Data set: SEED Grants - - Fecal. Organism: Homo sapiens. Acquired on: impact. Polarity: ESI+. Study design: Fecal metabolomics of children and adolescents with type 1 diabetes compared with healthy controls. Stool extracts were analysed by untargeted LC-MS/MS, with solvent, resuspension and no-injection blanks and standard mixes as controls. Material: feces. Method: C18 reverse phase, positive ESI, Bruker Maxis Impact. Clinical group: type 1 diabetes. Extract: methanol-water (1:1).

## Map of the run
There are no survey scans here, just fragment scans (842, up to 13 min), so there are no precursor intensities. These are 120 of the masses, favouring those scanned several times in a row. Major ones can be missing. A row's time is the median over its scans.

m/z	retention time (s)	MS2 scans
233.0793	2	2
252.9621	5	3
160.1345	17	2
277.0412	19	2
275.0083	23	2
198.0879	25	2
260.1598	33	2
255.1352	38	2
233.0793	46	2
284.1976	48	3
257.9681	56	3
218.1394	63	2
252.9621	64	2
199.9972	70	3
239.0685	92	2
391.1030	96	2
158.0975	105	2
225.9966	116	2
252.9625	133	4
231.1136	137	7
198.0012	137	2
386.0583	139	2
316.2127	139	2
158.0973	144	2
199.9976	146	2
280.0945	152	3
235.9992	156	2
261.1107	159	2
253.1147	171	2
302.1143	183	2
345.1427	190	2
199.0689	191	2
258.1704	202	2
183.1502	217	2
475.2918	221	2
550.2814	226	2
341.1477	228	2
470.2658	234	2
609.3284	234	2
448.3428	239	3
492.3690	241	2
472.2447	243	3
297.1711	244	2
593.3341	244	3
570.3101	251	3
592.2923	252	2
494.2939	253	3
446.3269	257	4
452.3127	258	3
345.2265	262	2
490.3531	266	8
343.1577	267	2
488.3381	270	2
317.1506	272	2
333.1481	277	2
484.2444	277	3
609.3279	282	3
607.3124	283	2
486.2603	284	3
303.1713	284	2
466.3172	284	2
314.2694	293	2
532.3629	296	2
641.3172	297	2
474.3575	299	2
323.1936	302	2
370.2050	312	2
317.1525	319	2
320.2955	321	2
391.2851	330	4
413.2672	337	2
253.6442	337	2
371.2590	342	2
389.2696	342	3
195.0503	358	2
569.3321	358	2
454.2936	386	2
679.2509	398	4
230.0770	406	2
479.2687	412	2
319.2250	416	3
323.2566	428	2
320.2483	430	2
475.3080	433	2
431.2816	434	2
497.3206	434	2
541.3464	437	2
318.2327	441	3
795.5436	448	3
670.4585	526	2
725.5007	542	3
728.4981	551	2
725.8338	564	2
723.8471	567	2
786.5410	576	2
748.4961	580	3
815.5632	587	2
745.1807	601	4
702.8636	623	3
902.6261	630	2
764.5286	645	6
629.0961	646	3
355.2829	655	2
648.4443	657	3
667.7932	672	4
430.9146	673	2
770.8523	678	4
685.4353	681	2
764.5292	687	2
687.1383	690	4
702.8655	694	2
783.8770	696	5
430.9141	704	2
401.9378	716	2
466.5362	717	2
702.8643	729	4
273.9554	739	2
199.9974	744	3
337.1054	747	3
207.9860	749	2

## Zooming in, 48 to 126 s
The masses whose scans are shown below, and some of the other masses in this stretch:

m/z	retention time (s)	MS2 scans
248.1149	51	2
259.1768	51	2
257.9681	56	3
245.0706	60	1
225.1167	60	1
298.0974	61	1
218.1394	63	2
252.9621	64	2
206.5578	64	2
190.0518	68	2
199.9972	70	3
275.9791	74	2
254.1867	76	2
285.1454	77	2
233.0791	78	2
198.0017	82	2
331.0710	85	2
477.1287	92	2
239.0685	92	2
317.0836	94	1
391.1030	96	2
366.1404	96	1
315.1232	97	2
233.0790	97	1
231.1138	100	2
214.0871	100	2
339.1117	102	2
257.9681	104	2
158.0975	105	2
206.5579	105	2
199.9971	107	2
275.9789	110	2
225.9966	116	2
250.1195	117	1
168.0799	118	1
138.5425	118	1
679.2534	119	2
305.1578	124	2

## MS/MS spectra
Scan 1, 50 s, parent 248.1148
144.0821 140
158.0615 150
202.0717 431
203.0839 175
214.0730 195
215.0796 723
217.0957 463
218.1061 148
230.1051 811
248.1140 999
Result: C11H14N5O2+; most likely C11H13N5O2 as [M+H]+. No structure assigned. A better scan would help confirm this. Estimated probability 0.72.
Candidates for C11H13N5O2 [M+H]+, with the chance of each:
CC(CO)c1cn2c3nc[nH]c3c(=O)n(C)c2n1 (in silico), p=0.12
something else, p=0.88
Annotated peaks:
m/z 248.1140 C11H14N5O2+ precursor
m/z 230.1051 C11H12N5O+ (loss of H2O)
m/z 218.1061 C10H12N5O+ (loss of CH2O)
m/z 217.0957 C10H11N5O+•
m/z 215.0796 C10H9N5O+•
m/z 214.0730 C10H8N5O+

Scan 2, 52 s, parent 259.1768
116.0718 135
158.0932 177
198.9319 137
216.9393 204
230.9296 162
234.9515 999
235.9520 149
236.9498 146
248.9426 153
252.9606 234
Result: Composition C11H23N4O3+; not identified further. A better scan would help confirm this. Some main peaks are unassigned, so the spectrum may be mixed.

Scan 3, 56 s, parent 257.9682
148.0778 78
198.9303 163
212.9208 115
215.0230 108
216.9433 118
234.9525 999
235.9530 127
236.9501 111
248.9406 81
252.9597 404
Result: Reads as inorganic or metal-containing ion. Estimated probability 0.80.

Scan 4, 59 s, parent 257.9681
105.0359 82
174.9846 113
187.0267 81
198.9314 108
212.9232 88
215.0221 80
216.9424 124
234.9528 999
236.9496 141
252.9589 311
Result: Reads as inorganic or metal-containing ion. Estimated probability 0.80.

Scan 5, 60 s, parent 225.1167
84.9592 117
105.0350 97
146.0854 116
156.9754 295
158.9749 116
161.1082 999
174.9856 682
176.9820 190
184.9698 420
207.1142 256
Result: No confident formula. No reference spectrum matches.

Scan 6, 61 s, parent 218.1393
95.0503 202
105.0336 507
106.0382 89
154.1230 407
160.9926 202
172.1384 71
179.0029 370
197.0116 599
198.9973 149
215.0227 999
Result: Best ion formula, uncertain: C10H20NO4+. Some main peaks are unassigned, so the spectrum may be mixed.

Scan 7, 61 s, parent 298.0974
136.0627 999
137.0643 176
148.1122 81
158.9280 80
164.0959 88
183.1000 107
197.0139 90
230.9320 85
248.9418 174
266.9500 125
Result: C11H16N5O3S+; most likely C11H15N5O3S as [M+H]+. No structure assigned. A better scan would help confirm this. Estimated probability 0.89.
Candidates for C11H15N5O3S [M+H]+, with the chance of each:
5'-methylthioadenosine, CSCC1OC(n2cnc3c(N)ncnc32)C(O)C1O, p=0.21
something else, p=0.79
Annotated peaks:
m/z 197.0139 C6H5N4O2S+
m/z 183.1000 C8H13N3O2+•
m/z 136.0627 C5H6N5+

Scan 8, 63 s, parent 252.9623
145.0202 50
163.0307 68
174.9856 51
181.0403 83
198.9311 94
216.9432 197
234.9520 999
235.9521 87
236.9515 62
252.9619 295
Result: Reads as inorganic or metal-containing ion. Estimated probability 0.80.

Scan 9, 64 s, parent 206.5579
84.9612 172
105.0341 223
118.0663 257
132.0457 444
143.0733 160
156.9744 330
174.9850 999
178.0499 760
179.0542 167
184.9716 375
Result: Reads as inorganic or metal-containing ion. A better scan would help confirm this. Estimated probability 0.77.

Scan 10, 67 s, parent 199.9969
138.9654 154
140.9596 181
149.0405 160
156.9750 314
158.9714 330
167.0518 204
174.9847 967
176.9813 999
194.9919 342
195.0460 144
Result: Reads as inorganic or metal-containing ion. Estimated probability 0.80.

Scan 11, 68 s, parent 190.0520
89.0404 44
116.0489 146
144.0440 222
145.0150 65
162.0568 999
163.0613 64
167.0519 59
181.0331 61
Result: Likely Kynurenic acid, O=C(O)c1cc(=O)c2ccccc2[nH]1 (C10H7NO3, [M+H]+). Estimated probability 0.79. Likely class: Quinolines and derivatives.
Candidates for C10H7NO3 [M+H]+, with the chance of each:
Kynurenic acid, O=C(O)c1cc(=O)c2ccccc2[nH]1, p=0.79
8-hydroxy-2-quinolinecarboxylic acid, O=C(O)c1ccc2cccc(O)c2n1, p=0.05
something else, p=0.16
Annotated peaks:
m/z 162.0568 C9H8NO2+ (loss of CO)
m/z 144.0440 C9H6NO+ (loss of CH2O2)
m/z 116.0489 C8H6N+ (loss of C2H2O3)

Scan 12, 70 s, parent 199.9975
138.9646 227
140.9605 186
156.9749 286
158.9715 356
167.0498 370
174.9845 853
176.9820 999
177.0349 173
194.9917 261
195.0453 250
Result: Reads as inorganic or metal-containing ion. Estimated probability 0.80.

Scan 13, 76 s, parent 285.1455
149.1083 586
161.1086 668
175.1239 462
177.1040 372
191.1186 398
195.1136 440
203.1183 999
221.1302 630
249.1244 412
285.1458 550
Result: C13H21N2O5+; most likely C13H20N2O5 as [M+H]+. No structure assigned. Estimated probability 0.91.
Annotated peaks:
m/z 285.1458 C13H21N2O5+ precursor
m/z 249.1244 C13H17N2O3+ (loss of 2 H2O)
m/z 221.1302 C12H17N2O2+ (loss of CH2O2 + H2O)
m/z 203.1183 C12H15N2O+
m/z 195.1136 C10H15N2O2+ (loss of C3H6O3)
m/z 191.1186 C11H15N2O+ (loss of C2H6O4)
m/z 177.1040 C10H13N2O+
m/z 175.1239 C11H15N2+
m/z 161.1086 C10H13N2+
m/z 149.1083 C9H13N2+

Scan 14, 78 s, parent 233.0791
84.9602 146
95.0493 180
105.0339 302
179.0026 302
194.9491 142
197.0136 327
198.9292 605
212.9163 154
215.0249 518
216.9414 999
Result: Reads as inorganic or metal-containing ion. A better scan would help confirm this. Estimated probability 0.73.

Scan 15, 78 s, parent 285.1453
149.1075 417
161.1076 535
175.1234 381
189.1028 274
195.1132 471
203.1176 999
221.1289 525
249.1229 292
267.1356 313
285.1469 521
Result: C13H21N2O5+; most likely C13H20N2O5 as [M+H]+. No structure assigned. Estimated probability 0.92.
Annotated peaks:
m/z 285.1469 C13H21N2O5+ precursor
m/z 267.1356 C13H19N2O4+ (loss of H2O)
m/z 249.1229 C13H17N2O3+ (loss of 2 H2O)
m/z 221.1289 C12H17N2O2+ (loss of CH2O2 + H2O)
m/z 203.1176 C12H15N2O+
m/z 195.1132 C10H15N2O2+ (loss of C3H6O3)
m/z 189.1028 C11H13N2O+
m/z 175.1234 C11H15N2+
m/z 161.1076 C10H13N2+
m/z 149.1075 C9H13N2+

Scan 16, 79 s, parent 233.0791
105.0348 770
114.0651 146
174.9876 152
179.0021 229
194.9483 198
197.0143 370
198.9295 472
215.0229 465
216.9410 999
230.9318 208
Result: Composition C11H14NaO4+; not identified further. This ion alone may not settle the call. Some main peaks are unassigned, so the spectrum may be mixed.

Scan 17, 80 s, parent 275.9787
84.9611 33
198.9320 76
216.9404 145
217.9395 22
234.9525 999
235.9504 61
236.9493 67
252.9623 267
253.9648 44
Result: Reads as inorganic or metal-containing ion. Estimated probability 0.80.

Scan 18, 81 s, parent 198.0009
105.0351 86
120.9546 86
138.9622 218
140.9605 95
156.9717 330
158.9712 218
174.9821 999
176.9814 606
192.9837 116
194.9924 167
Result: Reads as inorganic or metal-containing ion. Estimated probability 0.80.

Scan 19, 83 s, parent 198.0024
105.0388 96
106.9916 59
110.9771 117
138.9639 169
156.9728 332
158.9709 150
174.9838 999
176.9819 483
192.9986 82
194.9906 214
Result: Reads as inorganic or metal-containing ion. Estimated probability 0.80.

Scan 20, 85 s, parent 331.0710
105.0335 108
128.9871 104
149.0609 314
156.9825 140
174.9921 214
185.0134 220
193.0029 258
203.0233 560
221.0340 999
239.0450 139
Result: Reads as calcium adduct ion (CaC12H19O8+). Estimated probability 0.59.

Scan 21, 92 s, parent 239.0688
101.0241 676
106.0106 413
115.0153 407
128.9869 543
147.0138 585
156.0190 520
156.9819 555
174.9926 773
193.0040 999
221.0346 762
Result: Small ions: 101.0241 C4H5O3+. No confident formula. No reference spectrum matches.

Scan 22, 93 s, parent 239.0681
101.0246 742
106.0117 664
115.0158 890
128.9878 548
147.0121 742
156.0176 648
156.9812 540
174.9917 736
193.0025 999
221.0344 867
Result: Small ions: 101.0246 C4H5O3+. No confident formula. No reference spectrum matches.

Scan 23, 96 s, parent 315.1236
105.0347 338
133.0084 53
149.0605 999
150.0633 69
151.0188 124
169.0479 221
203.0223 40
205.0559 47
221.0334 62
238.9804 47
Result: [M+H]+ of C18H18O5; best candidate, uncertain: Diethylene glycol dibenzoate, O=C(OCCOCCOC(=O)c1ccccc1)c1ccccc1. Estimated probability 0.67.
Candidates for C18H18O5 [M+H]+, with the chance of each:
Diethylene glycol dibenzoate, O=C(OCCOCCOC(=O)c1ccccc1)c1ccccc1, p=0.67
something else, p=0.33
Annotated peaks:
m/z 149.0605 C9H9O2+
m/z 105.0347 C7H5O+

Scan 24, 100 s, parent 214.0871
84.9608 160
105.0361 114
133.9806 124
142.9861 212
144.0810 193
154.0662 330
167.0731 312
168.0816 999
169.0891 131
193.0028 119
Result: C13H12NO2+; most likely C13H11NO2 as [M+H]+. No structure assigned. A better scan would help confirm this. Estimated probability 0.76.
Annotated peaks:
m/z 169.0891 C12H11N+•
m/z 168.0816 C12H10N+ (loss of CH2O2)
m/z 167.0731 C12H9N+•
m/z 154.0662 C11H8N+ (loss of C2H4O2)
m/z 144.0810 C10H10N+ (loss of C3H2O2)

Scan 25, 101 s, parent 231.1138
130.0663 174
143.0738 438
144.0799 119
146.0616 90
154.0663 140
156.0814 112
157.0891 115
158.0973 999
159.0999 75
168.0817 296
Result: Level 2: Tetrahydroharman-3-carboxylic acid | C13H14N2O2 | [M+H]+ | c1cccc2[nH]c3c(c12)CC(C(=O)O)NC3C. (Harmala alkaloids).
Annotated peaks:
m/z 168.0817 C12H10N+ (loss of CH5NO2)
m/z 158.0973 C11H12N+ (loss of C2H3NO2)
m/z 157.0891 C11H11N+•
m/z 156.0814 C11H10N+ (loss of C2H5NO2)
m/z 154.0663 C11H8N+ (loss of C2H7NO2)
m/z 146.0616 C9H8NO+ (loss of C4H7NO)
m/z 143.0738 C10H9N+•
m/z 130.0663 C9H8N+ indolylmethyl (quinolinium)

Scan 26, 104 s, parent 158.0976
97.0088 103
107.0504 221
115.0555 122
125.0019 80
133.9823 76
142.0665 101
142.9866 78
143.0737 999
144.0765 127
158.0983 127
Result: Best ion formula, uncertain: C11H12N+. A better scan would help confirm this. Estimated probability 0.88.
Annotated peaks:
m/z 158.0983 C11H12N+ precursor
m/z 143.0737 C10H9N+•
m/z 142.0665 C10H8N+ (loss of CH4)
m/z 115.0555 C9H7+ (loss of C2H5N)

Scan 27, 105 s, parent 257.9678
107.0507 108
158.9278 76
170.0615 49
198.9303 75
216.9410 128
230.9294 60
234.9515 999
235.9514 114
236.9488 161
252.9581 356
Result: Reads as inorganic or metal-containing ion. Estimated probability 0.80.

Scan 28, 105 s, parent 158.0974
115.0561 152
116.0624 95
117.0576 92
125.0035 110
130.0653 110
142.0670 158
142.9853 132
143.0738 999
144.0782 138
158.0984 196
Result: Composition C11H12N+; not identified further. A better scan would help confirm this. Estimated probability 0.93.
Annotated peaks:
m/z 158.0984 C11H12N+ precursor
m/z 143.0738 C10H9N+•
m/z 142.0670 C10H8N+ (loss of CH4)
m/z 130.0653 C9H8N+ (loss of C2H4)

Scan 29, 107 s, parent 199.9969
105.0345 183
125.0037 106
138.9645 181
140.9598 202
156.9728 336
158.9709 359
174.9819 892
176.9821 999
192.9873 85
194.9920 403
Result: Reads as inorganic or metal-containing ion. Estimated probability 0.80.

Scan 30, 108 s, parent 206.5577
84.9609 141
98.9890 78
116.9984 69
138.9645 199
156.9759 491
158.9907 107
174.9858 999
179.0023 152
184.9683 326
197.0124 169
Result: Reads as inorganic or metal-containing ion. Estimated probability 0.80.

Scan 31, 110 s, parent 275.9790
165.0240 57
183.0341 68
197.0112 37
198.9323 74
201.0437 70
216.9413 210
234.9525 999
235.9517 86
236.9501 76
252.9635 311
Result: Reads as inorganic or metal-containing ion. Estimated probability 0.80.

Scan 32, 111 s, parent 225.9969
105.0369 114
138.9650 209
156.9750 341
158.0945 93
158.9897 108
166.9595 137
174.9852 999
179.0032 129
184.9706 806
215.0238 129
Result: Reads as inorganic or metal-containing ion. Estimated probability 0.80.

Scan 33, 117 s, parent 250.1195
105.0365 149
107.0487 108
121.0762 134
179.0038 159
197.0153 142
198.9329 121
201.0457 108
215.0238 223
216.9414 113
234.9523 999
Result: Precursor loses C5H7NO3 to 121.0762. Small ions: 121.0762 C7H9N2+. No confident formula. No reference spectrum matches.

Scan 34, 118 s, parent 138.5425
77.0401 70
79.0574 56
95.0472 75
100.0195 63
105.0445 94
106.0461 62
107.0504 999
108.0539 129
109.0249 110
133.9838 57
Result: No confident formula. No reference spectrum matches.

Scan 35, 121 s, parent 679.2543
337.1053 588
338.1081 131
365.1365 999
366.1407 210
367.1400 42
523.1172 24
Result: Candidate ion formulas, none certain: C40H39O10+ 0.28. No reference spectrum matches.

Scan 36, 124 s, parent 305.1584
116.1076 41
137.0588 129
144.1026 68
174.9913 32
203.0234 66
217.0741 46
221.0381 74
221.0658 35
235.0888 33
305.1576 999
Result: Composition C12H26NaO7+; not identified further. This ion alone may not settle the call.

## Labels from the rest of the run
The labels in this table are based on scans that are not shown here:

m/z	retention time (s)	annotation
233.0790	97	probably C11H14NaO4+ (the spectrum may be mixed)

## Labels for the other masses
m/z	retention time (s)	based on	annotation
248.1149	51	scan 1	probably C11H13N5O2 [M+H]+
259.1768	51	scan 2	probably C11H23N4O3+ (the spectrum may be mixed)
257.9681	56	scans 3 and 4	probably an inorganic or metal-containing ion
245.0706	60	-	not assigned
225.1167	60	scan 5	not assigned
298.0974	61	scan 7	probably C11H15N5O3S [M+H]+
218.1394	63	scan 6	tentatively C10H20NO4+ (the spectrum may be mixed)
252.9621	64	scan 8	probably an inorganic or metal-containing ion
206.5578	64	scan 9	probably an inorganic or metal-containing ion
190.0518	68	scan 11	likely Kynurenic acid, C10H7NO3 [M+H]+
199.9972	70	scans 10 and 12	probably an inorganic or metal-containing ion
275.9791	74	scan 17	probably an inorganic or metal-containing ion
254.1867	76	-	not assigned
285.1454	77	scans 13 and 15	probably C13H20N2O5 [M+H]+
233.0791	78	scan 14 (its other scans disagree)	probably an inorganic or metal-containing ion
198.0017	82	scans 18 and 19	probably an inorganic or metal-containing ion
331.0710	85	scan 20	probably a calcium adduct ion
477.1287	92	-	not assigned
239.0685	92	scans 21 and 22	not assigned
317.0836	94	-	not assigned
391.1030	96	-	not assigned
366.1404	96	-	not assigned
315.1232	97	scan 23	tentatively Diethylene glycol dibenzoate, C18H18O5 [M+H]+, usually a lab contaminant
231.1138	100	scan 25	putatively Tetrahydroharman-3-carboxylic acid, C13H14N2O2 [M+H]+
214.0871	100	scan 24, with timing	probably [M+H-NH3]+ of the molecule that gives 231.1138 (putatively Tetrahydroharman-3-carboxylic acid)
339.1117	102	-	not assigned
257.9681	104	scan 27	probably an inorganic or metal-containing ion
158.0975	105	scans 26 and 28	tentatively C11H12N+
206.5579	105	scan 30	probably an inorganic or metal-containing ion
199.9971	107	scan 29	probably an inorganic or metal-containing ion
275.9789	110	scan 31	probably an inorganic or metal-containing ion
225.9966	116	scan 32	probably an inorganic or metal-containing ion
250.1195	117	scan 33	not assigned
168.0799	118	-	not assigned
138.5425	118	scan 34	not assigned
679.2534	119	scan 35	not assigned
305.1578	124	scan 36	probably C12H26NaO7+

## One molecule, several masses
- At 100 s, 2 masses probably come from one molecule, putatively Tetrahydroharman-3-carboxylic acid (C13H14N2O2): 231.1138 [M+H]+ and 214.0871 [M+H-NH3]+.